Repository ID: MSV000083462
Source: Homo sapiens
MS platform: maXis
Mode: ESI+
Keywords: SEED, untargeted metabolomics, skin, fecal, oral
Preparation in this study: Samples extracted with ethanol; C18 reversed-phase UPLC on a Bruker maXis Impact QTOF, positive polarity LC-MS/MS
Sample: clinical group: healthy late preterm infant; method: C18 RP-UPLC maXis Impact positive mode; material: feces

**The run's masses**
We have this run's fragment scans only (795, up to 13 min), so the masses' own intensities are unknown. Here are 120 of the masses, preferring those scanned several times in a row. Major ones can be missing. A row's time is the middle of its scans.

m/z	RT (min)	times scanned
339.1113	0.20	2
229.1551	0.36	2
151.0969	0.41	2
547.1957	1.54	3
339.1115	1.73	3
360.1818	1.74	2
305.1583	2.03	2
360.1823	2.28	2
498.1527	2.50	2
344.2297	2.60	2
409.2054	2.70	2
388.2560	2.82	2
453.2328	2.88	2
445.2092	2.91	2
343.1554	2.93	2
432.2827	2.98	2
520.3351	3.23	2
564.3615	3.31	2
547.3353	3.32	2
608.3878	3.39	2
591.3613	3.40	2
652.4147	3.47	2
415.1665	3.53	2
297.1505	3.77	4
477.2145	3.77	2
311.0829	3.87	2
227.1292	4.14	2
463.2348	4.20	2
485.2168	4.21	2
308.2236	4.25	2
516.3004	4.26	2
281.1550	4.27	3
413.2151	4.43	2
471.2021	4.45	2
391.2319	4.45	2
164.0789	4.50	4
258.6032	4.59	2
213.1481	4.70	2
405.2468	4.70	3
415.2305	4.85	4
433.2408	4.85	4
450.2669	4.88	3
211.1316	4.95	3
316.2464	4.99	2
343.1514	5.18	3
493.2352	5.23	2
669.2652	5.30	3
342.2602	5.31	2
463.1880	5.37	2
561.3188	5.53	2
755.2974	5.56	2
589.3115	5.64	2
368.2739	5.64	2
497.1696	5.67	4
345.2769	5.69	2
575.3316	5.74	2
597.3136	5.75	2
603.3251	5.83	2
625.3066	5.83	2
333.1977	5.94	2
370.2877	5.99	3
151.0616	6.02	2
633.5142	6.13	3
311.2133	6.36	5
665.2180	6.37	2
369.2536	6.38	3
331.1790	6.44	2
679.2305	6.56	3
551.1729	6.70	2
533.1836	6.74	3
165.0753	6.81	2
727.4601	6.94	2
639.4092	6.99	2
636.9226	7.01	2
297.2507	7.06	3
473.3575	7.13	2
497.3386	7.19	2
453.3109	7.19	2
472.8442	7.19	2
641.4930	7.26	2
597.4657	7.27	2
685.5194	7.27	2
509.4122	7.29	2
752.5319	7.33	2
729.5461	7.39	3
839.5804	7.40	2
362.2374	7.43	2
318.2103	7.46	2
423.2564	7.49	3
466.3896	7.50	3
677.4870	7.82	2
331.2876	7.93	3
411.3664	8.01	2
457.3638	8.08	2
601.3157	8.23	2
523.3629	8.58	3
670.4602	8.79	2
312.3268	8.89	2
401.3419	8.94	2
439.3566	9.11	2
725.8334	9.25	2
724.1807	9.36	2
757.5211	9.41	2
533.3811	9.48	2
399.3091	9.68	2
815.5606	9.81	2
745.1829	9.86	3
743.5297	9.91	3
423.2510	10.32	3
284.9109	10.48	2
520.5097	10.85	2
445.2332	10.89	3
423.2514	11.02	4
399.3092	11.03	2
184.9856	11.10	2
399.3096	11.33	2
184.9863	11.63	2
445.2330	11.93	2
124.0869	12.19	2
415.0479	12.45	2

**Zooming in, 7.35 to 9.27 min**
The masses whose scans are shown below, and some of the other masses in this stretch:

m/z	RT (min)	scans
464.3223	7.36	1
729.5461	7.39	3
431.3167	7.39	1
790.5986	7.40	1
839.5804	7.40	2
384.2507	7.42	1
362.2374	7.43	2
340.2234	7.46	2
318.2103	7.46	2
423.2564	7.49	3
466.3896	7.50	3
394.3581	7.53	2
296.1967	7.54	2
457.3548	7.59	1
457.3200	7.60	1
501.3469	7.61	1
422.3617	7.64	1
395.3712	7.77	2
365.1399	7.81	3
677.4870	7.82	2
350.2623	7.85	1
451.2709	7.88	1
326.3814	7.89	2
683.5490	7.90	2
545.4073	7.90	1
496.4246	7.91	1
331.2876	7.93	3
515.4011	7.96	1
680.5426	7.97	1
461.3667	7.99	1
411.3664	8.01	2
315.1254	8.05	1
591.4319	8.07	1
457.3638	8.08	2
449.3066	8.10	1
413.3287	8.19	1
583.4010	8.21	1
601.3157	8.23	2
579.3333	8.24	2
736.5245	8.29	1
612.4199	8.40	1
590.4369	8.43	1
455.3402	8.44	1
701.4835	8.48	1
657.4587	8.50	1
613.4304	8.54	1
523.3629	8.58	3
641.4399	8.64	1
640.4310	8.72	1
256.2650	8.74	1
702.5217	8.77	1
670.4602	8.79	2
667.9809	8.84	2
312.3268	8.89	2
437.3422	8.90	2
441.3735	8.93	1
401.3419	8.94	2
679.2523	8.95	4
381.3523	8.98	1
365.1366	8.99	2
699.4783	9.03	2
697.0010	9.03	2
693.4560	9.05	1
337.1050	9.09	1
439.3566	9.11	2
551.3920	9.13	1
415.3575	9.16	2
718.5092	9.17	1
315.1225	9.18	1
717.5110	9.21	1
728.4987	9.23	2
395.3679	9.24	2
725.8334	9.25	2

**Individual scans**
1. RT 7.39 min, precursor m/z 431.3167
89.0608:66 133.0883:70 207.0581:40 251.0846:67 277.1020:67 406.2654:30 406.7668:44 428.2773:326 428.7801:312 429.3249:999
Best ion formula, uncertain: C25H44NaO4+. Another ion of the same compound would help confirm this. Some main peaks are unassigned, so the spectrum may be mixed.

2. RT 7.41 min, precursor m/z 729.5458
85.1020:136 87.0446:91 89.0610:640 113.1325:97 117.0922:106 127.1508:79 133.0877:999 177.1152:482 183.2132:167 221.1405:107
Best ion formula, uncertain: C37H77O13+. Another ion of the same compound would help confirm this.
Fragment ions:
  m/z 221.1405 C10H21O5+
  m/z 183.2132 C13H27+
  m/z 133.0877 C6H13O3+
  m/z 117.0922 C6H13O2+
  m/z 113.1325 C8H17+
  m/z 89.0610 C4H9O2+
  m/z 87.0446 C4H7O2+
  m/z 85.1020 C6H13+

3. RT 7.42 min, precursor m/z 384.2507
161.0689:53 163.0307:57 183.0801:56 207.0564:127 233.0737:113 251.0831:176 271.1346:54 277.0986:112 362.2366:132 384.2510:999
Reads as calcium adduct ion (CaC16H39N3O3Na+).

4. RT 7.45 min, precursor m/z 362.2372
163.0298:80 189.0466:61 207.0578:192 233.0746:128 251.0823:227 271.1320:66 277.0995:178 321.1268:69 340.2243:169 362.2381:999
Reads as calcium adduct ion (CaC17H39N2OCl+).

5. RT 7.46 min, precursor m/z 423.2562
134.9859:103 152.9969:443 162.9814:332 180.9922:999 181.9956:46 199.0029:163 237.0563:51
Tentatively dibutyl 2-dibutoxyphosphorylbutanedioate, CCCCOC(=O)CC(C(=O)OCCCC)P(=O)(OCCCC)OCCCC (C20H39O7P, [M+H]+). A better scan would help confirm this.
Fragment ions:
  m/z 180.9922 C4H6O6P+
  m/z 162.9814 C4H4O5P+
  m/z 152.9969 C3H6O5P+
  m/z 134.9859 C3H4O4P+
Chance of each structure for C20H39O7P [M+H]+:
  dibutyl 2-dibutoxyphosphorylbutanedioate, CCCCOC(=O)CC(C(=O)OCCCC)P(=O)(OCCCC)OCCCC (0.53)
  something else (0.47)

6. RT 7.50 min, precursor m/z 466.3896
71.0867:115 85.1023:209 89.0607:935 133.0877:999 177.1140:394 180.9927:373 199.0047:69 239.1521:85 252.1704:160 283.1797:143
Fragments with one fitting formula: 89.0607 C4H9O2+, 85.1023 C6H13+, 71.0867 C5H11+. Often a marker: 89.0607 (polyethylene glycol unit); isomers are possible. Formula: undetermined. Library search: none.

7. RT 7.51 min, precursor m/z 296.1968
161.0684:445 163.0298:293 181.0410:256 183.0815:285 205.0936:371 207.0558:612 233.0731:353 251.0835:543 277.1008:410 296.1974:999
Formula: undetermined. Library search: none.

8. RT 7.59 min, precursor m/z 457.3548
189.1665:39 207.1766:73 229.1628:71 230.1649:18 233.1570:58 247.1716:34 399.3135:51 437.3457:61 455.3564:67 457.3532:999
Formula: undetermined. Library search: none.

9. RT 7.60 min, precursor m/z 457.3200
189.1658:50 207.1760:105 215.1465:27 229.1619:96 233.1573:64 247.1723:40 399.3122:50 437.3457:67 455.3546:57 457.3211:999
Possibly a dimer of the ion at 229.1619. Formula: undetermined. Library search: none.

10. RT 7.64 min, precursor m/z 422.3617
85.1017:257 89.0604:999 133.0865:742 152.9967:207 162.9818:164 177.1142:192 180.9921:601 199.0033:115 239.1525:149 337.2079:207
Fragments with one fitting formula: 89.0604 C4H9O2+, 85.1017 C6H13+. Often a marker: 89.0604 (polyethylene glycol unit); isomers are possible. Formula: undetermined. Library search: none.

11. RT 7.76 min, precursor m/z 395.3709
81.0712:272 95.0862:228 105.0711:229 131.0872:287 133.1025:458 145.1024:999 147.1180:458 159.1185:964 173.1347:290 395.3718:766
Ion C29H47+, likely [M+H-2H2O]+ of C29H50O2; structure open.
Fragment ions:
  m/z 395.3718 C29H47+ (precursor)
  m/z 173.1347 C13H17+
  m/z 159.1185 C12H15+
  m/z 147.1180 C11H15+
  m/z 145.1024 C11H13+
  m/z 133.1025 C10H13+
  m/z 131.0872 C10H11+
  m/z 105.0711 C8H9+
  m/z 95.0862 C7H11+
  m/z 81.0712 C6H9+

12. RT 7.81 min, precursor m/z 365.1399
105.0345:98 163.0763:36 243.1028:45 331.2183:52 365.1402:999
Ion C20H22NaO5+, likely [M+Na]+ of C20H22O5; structure open. A better scan would help confirm this.
Fragment ions:
  m/z 365.1402 C20H22NaO5+ (precursor)
  m/z 243.1028 C15H15O3+
  m/z 163.0763 C10H11O2+
  m/z 105.0345 C7H5O+
Chance of each structure for C20H22O5 [M+Na]+:
  Di(propylene glycol) dibenzoate, CC(COCC(C)OC(=O)c1ccccc1)OC(=O)c1ccccc1 (0.23)
  2-(2-benzoyloxypropoxy)propyl benzoate, CC(COC(=O)c1ccccc1)OCC(C)OC(=O)c1ccccc1 (0.16)
  3-(3-benzoyloxypropoxy)propyl benzoate, O=C(OCCCOCCCOC(=O)c1ccccc1)c1ccccc1 (0.12)
  2-(1-benzoyloxypropan-2-yloxy)propyl benzoate, CC(COC(=O)c1ccccc1)OC(C)COC(=O)c1ccccc1 (0.05)
  something else (0.44)

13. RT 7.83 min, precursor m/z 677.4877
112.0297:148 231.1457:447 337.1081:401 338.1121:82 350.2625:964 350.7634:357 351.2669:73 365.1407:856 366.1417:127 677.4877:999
Best ion formula, uncertain: C34H70NaO11+. Another ion of the same compound would help confirm this.

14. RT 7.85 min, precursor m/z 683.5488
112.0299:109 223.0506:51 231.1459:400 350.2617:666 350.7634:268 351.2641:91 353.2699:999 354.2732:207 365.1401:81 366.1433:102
Ion formula C38H76NaO8+; adduct and structure open. A better scan would help confirm this.

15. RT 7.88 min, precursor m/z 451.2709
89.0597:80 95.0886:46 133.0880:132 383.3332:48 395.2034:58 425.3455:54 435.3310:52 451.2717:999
Ion C23H40NaO7+, likely [M+Na]+ of C23H40O7; structure open. Another ion of the same compound would help confirm this.
Fragment ions:
  m/z 451.2717 C23H40NaO7+ (precursor)
  m/z 395.2034 C19H32NaO7+ (loss of C4H8)
  m/z 133.0880 C6H13O3+
  m/z 89.0597 C4H9O2+

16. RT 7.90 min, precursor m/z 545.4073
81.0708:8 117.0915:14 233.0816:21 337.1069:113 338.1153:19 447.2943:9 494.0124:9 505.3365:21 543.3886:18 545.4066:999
Best ion formula, uncertain: C28H58NaO8+. Another ion of the same compound would help confirm this.

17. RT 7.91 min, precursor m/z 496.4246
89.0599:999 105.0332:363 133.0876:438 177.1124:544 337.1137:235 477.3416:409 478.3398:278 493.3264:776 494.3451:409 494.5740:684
Best ion formula, uncertain: C26H58NO7+. A better scan would help confirm this.

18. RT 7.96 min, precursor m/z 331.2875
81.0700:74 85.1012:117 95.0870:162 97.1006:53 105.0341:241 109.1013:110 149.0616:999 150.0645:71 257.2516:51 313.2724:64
Best ion formula, uncertain: C19H39O4+. A better scan would help confirm this. Some main peaks are unassigned, so the spectrum may be mixed.

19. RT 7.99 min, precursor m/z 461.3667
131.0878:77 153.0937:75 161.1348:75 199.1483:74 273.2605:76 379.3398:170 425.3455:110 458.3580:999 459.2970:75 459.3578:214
Ion formula C29H49O4+; adduct and structure open. A better scan would help confirm this.

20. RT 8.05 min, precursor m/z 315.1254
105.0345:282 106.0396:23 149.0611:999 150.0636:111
[M+H]+ of C18H18O5; probably Diethylene glycol dibenzoate, O=C(OCCOCCOC(=O)c1ccccc1)c1ccccc1 or a near isomer.
Fragment ions:
  m/z 149.0611 C9H9O2+
  m/z 105.0345 C7H5O+
Chance of each structure for C18H18O5 [M+H]+:
  Diethylene glycol dibenzoate, O=C(OCCOCCOC(=O)c1ccccc1)c1ccccc1 (0.45)
  something else (0.55)

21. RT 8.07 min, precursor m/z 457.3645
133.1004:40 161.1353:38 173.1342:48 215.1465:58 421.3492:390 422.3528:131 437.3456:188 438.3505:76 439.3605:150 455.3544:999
Best ion formula, uncertain: C30H47O3+. The selected precursor is its M+2 isotope peak.

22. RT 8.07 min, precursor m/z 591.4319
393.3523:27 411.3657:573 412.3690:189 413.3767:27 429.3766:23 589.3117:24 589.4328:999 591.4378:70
Best ion formula, uncertain: C35H59O7+. A better scan would help confirm this.

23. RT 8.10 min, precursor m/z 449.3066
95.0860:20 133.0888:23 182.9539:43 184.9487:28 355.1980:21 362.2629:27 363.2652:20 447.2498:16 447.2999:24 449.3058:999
Ion formula C28H42NaO3+; adduct and structure open. Another ion of the same compound would help confirm this.

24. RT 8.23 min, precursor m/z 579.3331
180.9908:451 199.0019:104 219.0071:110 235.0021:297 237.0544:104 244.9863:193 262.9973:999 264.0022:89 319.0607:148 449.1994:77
Ion C28H52O10P+, likely [M+H]+ of C28H51O10P; structure open. A better scan would help confirm this.
Fragment ions:
  m/z 449.1994 C20H34O9P+
  m/z 244.9863 C8H6O7P+
  m/z 180.9908 C4H6O6P+
Chance of each structure for C28H51O10P [M+H]+:
  CCCCOC(=O)CC(C(=O)OCCCC)P(=O)(OCCCC)C(CC(=O)OCCCC)C(=O)OCCCC (in silico) (0.13)
  something else (0.87)

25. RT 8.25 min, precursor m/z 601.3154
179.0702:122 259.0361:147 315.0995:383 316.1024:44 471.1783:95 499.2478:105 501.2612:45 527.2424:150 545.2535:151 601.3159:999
Elutes with scan 24, and together they fit one molecule, C28H51O10P, as [M+H]+ there and [M+Na]+ here. So this ion is probably C28H51NaO10P+.
Fragment ions:
  m/z 601.3159 C28H51NaO10P+ (precursor)
  m/z 545.2535 C24H43NaO10P+ (loss of C4H8)
  m/z 527.2424 C24H41NaO9P+ (loss of C4H10O)
  m/z 471.1783 C20H33NaO9P+

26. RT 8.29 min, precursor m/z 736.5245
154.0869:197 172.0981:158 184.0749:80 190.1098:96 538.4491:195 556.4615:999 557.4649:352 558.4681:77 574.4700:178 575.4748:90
Ion C38H74NO12+, likely [M+H]+ of C38H73NO12; structure open.
Fragment ions:
  m/z 575.4748 C36H63O5+
  m/z 574.4700 C32H64NO7+
  m/z 556.4615 C32H62NO6+
  m/z 538.4491 C32H60NO5+
  m/z 190.1098 C8H16NO4+
  m/z 184.0749 C12H10NO+
  m/z 172.0981 C8H14NO3+
  m/z 154.0869 C8H12NO2+
Chance of each structure for C38H73NO12 [M+H]+:
  CCCCCCCCCCCCCCCCCCCCCCC(O)C(=O)NC(COC1OC(CO)C(O)C(O)C1O)C(O)C(O)CCCC(=O)O (in silico) (0.13)
  something else (0.87)

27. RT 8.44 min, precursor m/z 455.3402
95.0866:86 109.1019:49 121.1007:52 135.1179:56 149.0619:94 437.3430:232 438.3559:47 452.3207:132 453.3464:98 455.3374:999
Fragments with one fitting formula: 135.1179 C10H15+, 109.1019 C8H13+, 95.0866 C7H11+. Formula: undetermined. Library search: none.

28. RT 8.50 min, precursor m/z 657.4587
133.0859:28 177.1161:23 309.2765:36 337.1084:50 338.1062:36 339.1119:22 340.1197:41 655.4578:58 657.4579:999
Ion formula C34H66NaO10+; adduct and structure open. Another ion of the same compound would help confirm this.

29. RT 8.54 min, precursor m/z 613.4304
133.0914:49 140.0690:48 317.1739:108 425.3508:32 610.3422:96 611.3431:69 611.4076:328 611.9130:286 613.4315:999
Ion formula C32H62NaO9+; adduct and structure open. Another ion of the same compound would help confirm this.

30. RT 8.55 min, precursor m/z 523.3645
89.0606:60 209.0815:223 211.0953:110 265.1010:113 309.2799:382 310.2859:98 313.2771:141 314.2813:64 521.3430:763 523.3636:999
Best ion formula, uncertain: C28H52NaO7+.

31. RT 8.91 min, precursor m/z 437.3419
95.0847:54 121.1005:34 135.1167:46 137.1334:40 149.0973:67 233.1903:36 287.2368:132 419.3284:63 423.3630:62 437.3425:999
Best ion formula, uncertain: C30H45O2+.
Fragment ions:
  m/z 437.3425 C30H45O2+ (precursor)
  m/z 419.3284 C30H43O+ (loss of H2O)
  m/z 287.2368 C20H31O+
  m/z 233.1903 C16H25O+
  m/z 149.0973 C10H13O+
  m/z 137.1334 C10H17+
  m/z 135.1167 C10H15+
  m/z 121.1005 C9H13+
  m/z 95.0847 C7H11+

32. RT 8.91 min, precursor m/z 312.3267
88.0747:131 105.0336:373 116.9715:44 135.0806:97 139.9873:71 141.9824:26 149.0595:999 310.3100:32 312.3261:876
Ion formula C20H42NO+; adduct and structure open. A better scan would help confirm this.

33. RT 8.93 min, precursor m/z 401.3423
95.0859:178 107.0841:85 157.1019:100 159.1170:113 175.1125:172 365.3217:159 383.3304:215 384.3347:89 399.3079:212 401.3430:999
Tentatively 7-Oxocholesterol, CC(C)CCCC(C)C1CCC2C3C(=O)C=C4CC(O)CCC4(C)C3CCC12C (C27H44O2, [M+H]+). Likely class: Steroids and steroid derivatives. A better scan would help confirm this.
Fragment ions:
  m/z 401.3430 C27H45O2+ (precursor)
  m/z 383.3304 C27H43O+ (loss of H2O)
  m/z 365.3217 C27H41+ (loss of 2 H2O)
  m/z 175.1125 C12H15O+
  m/z 159.1170 C12H15+
  m/z 157.1019 C12H13+
  m/z 95.0859 C7H11+
Chance of each structure for C27H44O2 [M+H]+:
  7-Oxocholesterol, CC(C)CCCC(C)C1CCC2C3C(=O)C=C4CC(O)CCC4(C)C3CCC12C (0.52)
  CC(C)CCCC(C)C1CCC2C3C(=O)C=C4CCCC(O)C4(C)C3CCC12C (0.08)
  CC(C)CCCC(C)C1CCC2C3CCC45OC4C(=O)CCC5(C)C3CCC12C (0.07)
  Colestolone, CC(C)CCCC(C)C1CC(=O)C2=C3CCC4CC(O)CCC4(C)C3CCC21C (0.03)
  something else (0.30)

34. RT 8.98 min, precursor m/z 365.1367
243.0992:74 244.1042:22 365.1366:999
Best ion formula, uncertain: C20H22NaO5+. A better scan would help confirm this.
Fragment ions:
  m/z 365.1366 C20H22NaO5+ (precursor)
  m/z 243.0992 C13H16NaO3+
Chance of each structure for C20H22O5 [M+Na]+:
  2-(2-benzoyloxypropoxy)propyl benzoate, CC(COC(=O)c1ccccc1)OCC(C)OC(=O)c1ccccc1 (0.22)
  3-(3-benzoyloxypropoxy)propyl benzoate, O=C(OCCCOCCCOC(=O)c1ccccc1)c1ccccc1 (0.12)
  [2,2-bis(hydroxymethyl)-5-oxo-5-phenylpentyl] benzoate, O=C(CCC(CO)(CO)COC(=O)c1ccccc1)c1ccccc1 (0.08)
  something else (0.58)

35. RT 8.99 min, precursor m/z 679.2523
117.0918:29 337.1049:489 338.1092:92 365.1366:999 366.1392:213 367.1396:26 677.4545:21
Tentative formulas, best first: C40H39O10+, score 0.17. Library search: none.

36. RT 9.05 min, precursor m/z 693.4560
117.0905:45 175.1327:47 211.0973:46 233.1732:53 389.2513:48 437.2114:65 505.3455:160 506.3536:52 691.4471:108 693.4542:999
Ion formula C37H66NaO10+; adduct and structure open. A better scan would help confirm this.

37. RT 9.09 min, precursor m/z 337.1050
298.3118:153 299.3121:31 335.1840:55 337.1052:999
Best ion formula, uncertain: C18H18NaO5+. A better scan would help confirm this.

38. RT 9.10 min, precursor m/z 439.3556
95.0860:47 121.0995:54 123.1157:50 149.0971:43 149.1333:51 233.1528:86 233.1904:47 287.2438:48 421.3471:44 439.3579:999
Best ion formula, uncertain: C30H47O2+.
Fragment ions:
  m/z 439.3579 C30H47O2+ (precursor)
  m/z 421.3471 C30H45O+ (loss of H2O)
  m/z 233.1904 C16H25O+
  m/z 233.1528 C15H21O2+
  m/z 149.1333 C11H17+
  m/z 149.0971 C10H13O+
  m/z 123.1157 C9H15+
  m/z 95.0860 C7H11+

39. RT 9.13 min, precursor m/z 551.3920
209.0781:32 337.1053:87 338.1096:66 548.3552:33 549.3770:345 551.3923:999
Best ion formula, uncertain: C30H56NaO7+. A better scan would help confirm this.

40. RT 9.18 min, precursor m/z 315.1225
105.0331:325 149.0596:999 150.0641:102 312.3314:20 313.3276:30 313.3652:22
[M+H]+ of C18H18O5; probably Diethylene glycol dibenzoate, O=C(OCCOCCOC(=O)c1ccccc1)c1ccccc1 or a near isomer.
Fragment ions:
  m/z 149.0596 C9H9O2+
  m/z 105.0331 C7H5O+
Chance of each structure for C18H18O5 [M+H]+:
  Diethylene glycol dibenzoate, O=C(OCCOCCOC(=O)c1ccccc1)c1ccccc1 (0.42)
  something else (0.58)

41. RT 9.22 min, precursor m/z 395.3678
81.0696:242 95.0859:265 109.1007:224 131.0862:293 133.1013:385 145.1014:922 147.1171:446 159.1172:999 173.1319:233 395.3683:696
Best ion formula, uncertain: C29H47+.
Fragment ions:
  m/z 395.3683 C29H47+ (precursor)
  m/z 173.1319 C13H17+
  m/z 159.1172 C12H15+
  m/z 147.1171 C11H15+
  m/z 145.1014 C11H13+
  m/z 133.1013 C10H13+
  m/z 131.0862 C10H11+
  m/z 109.1007 C8H13+
  m/z 95.0859 C7H11+
  m/z 81.0696 C6H9+
Chance of each structure:
  Ikshusterol, CCC(CCC(C)C1CCC2C3C(O)C=C4CC(O)CCC4(C)C3CCC12C)C(C)C as [M+H-2H2O]+ (0.19)
  Stigmast-4-ene-3,6-diol, CCC(CCC(C)C1CCC2C3CC(O)C4=CC(O)CCC4(C)C3CCC12C)C(C)C as [M+H-2H2O]+ (0.04)
  CCC(CCC(C)C1CCC2C3C=CC4=CC=CCC4(C)C3CCC12C)C(C)C as [M+H]+ (0.04)
  something else (0.73)

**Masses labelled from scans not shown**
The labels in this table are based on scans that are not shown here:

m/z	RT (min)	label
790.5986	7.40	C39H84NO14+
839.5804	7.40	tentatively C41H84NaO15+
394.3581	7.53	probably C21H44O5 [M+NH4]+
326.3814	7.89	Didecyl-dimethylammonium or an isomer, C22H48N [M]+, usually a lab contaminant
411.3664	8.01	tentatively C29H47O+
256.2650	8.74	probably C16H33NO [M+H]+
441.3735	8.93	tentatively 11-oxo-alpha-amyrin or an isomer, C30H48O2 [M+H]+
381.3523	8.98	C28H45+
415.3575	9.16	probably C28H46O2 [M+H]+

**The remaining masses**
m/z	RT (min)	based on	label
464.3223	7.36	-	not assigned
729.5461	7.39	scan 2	tentatively C37H77O13+, in a PEG-type series, so probably a contaminant
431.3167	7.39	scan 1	tentatively C25H44NaO4+ (the spectrum may be mixed)
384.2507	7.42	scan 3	probably a calcium adduct ion, in a PEG-type series, so probably a contaminant
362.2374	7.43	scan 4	probably a calcium adduct ion, in a PEG-type series, so probably a contaminant
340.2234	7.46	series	likely a PEG-type polymer or detergent, in a series with steps of C2H4O
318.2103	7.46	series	likely a PEG-type polymer or detergent, in a series with steps of C2H4O
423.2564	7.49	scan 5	tentatively dibutyl 2-dibutoxyphosphorylbutanedioate, C20H39O7P [M+H]+, usually a lab contaminant
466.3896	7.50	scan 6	not assigned
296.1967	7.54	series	likely a PEG-type polymer or detergent, in a series with steps of C2H4O
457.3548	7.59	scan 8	not assigned
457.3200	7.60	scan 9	not assigned
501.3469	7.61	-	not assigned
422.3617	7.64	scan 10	not assigned
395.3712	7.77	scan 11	probably C29H50O2 [M+H-2H2O]+
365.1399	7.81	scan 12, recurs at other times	probably C20H22O5 [M+Na]+ (perhaps background, or a peak's tail)
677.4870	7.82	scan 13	tentatively C34H70NaO11+
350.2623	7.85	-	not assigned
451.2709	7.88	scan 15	probably C23H40O7 [M+Na]+
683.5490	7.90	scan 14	probably C38H76NaO8+
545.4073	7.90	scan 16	tentatively C28H58NaO8+
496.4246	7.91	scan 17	tentatively C26H58NO7+
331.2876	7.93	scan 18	tentatively C19H39O4+ (the spectrum may be mixed)
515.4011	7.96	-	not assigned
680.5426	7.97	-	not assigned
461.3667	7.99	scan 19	probably C29H49O4+
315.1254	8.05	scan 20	likely Diethylene glycol dibenzoate or an isomer, C18H18O5 [M+H]+, usually a lab contaminant
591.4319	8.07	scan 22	tentatively C35H59O7+
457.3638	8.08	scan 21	perhaps an isotope peak of C30H47O3+
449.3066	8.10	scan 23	probably C28H42NaO3+
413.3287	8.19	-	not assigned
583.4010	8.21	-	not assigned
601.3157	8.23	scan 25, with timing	probably [M+Na]+ of the molecule that gives 579.3333 (C28H51O10P)
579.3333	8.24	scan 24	probably C28H51O10P [M+H]+
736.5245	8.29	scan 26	probably C38H73NO12 [M+H]+
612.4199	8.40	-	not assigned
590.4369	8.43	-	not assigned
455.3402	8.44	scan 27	not assigned
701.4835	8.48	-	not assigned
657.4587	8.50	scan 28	probably C34H66NaO10+
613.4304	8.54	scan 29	probably C32H62NaO9+
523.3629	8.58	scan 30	tentatively C28H52NaO7+
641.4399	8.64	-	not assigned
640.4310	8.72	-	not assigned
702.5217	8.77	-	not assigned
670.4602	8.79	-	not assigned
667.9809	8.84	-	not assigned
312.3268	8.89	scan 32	probably C20H42NO+
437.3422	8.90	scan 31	tentatively C30H45O2+
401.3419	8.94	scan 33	tentatively 7-Oxocholesterol, C27H44O2 [M+H]+
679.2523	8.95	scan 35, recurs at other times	not assigned (perhaps background, or a peak's tail)
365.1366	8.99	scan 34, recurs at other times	tentatively C20H22NaO5+ (perhaps background, or a peak's tail)
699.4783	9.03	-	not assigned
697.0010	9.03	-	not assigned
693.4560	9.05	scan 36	probably C37H66NaO10+
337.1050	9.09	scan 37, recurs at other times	tentatively C18H18NaO5+ (perhaps background, or a peak's tail)
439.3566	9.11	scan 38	tentatively C30H47O2+
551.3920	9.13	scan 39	tentatively C30H56NaO7+
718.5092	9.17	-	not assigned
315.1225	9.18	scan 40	likely Diethylene glycol dibenzoate or an isomer, C18H18O5 [M+H]+, usually a lab contaminant
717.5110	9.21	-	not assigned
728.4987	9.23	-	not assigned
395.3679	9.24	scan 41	tentatively C29H47+
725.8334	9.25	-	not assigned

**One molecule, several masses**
- At 8.24 min, 2 masses probably come from one molecule, C28H51O10P: 579.3333 [M+H]+ and 601.3157 [M+Na]+.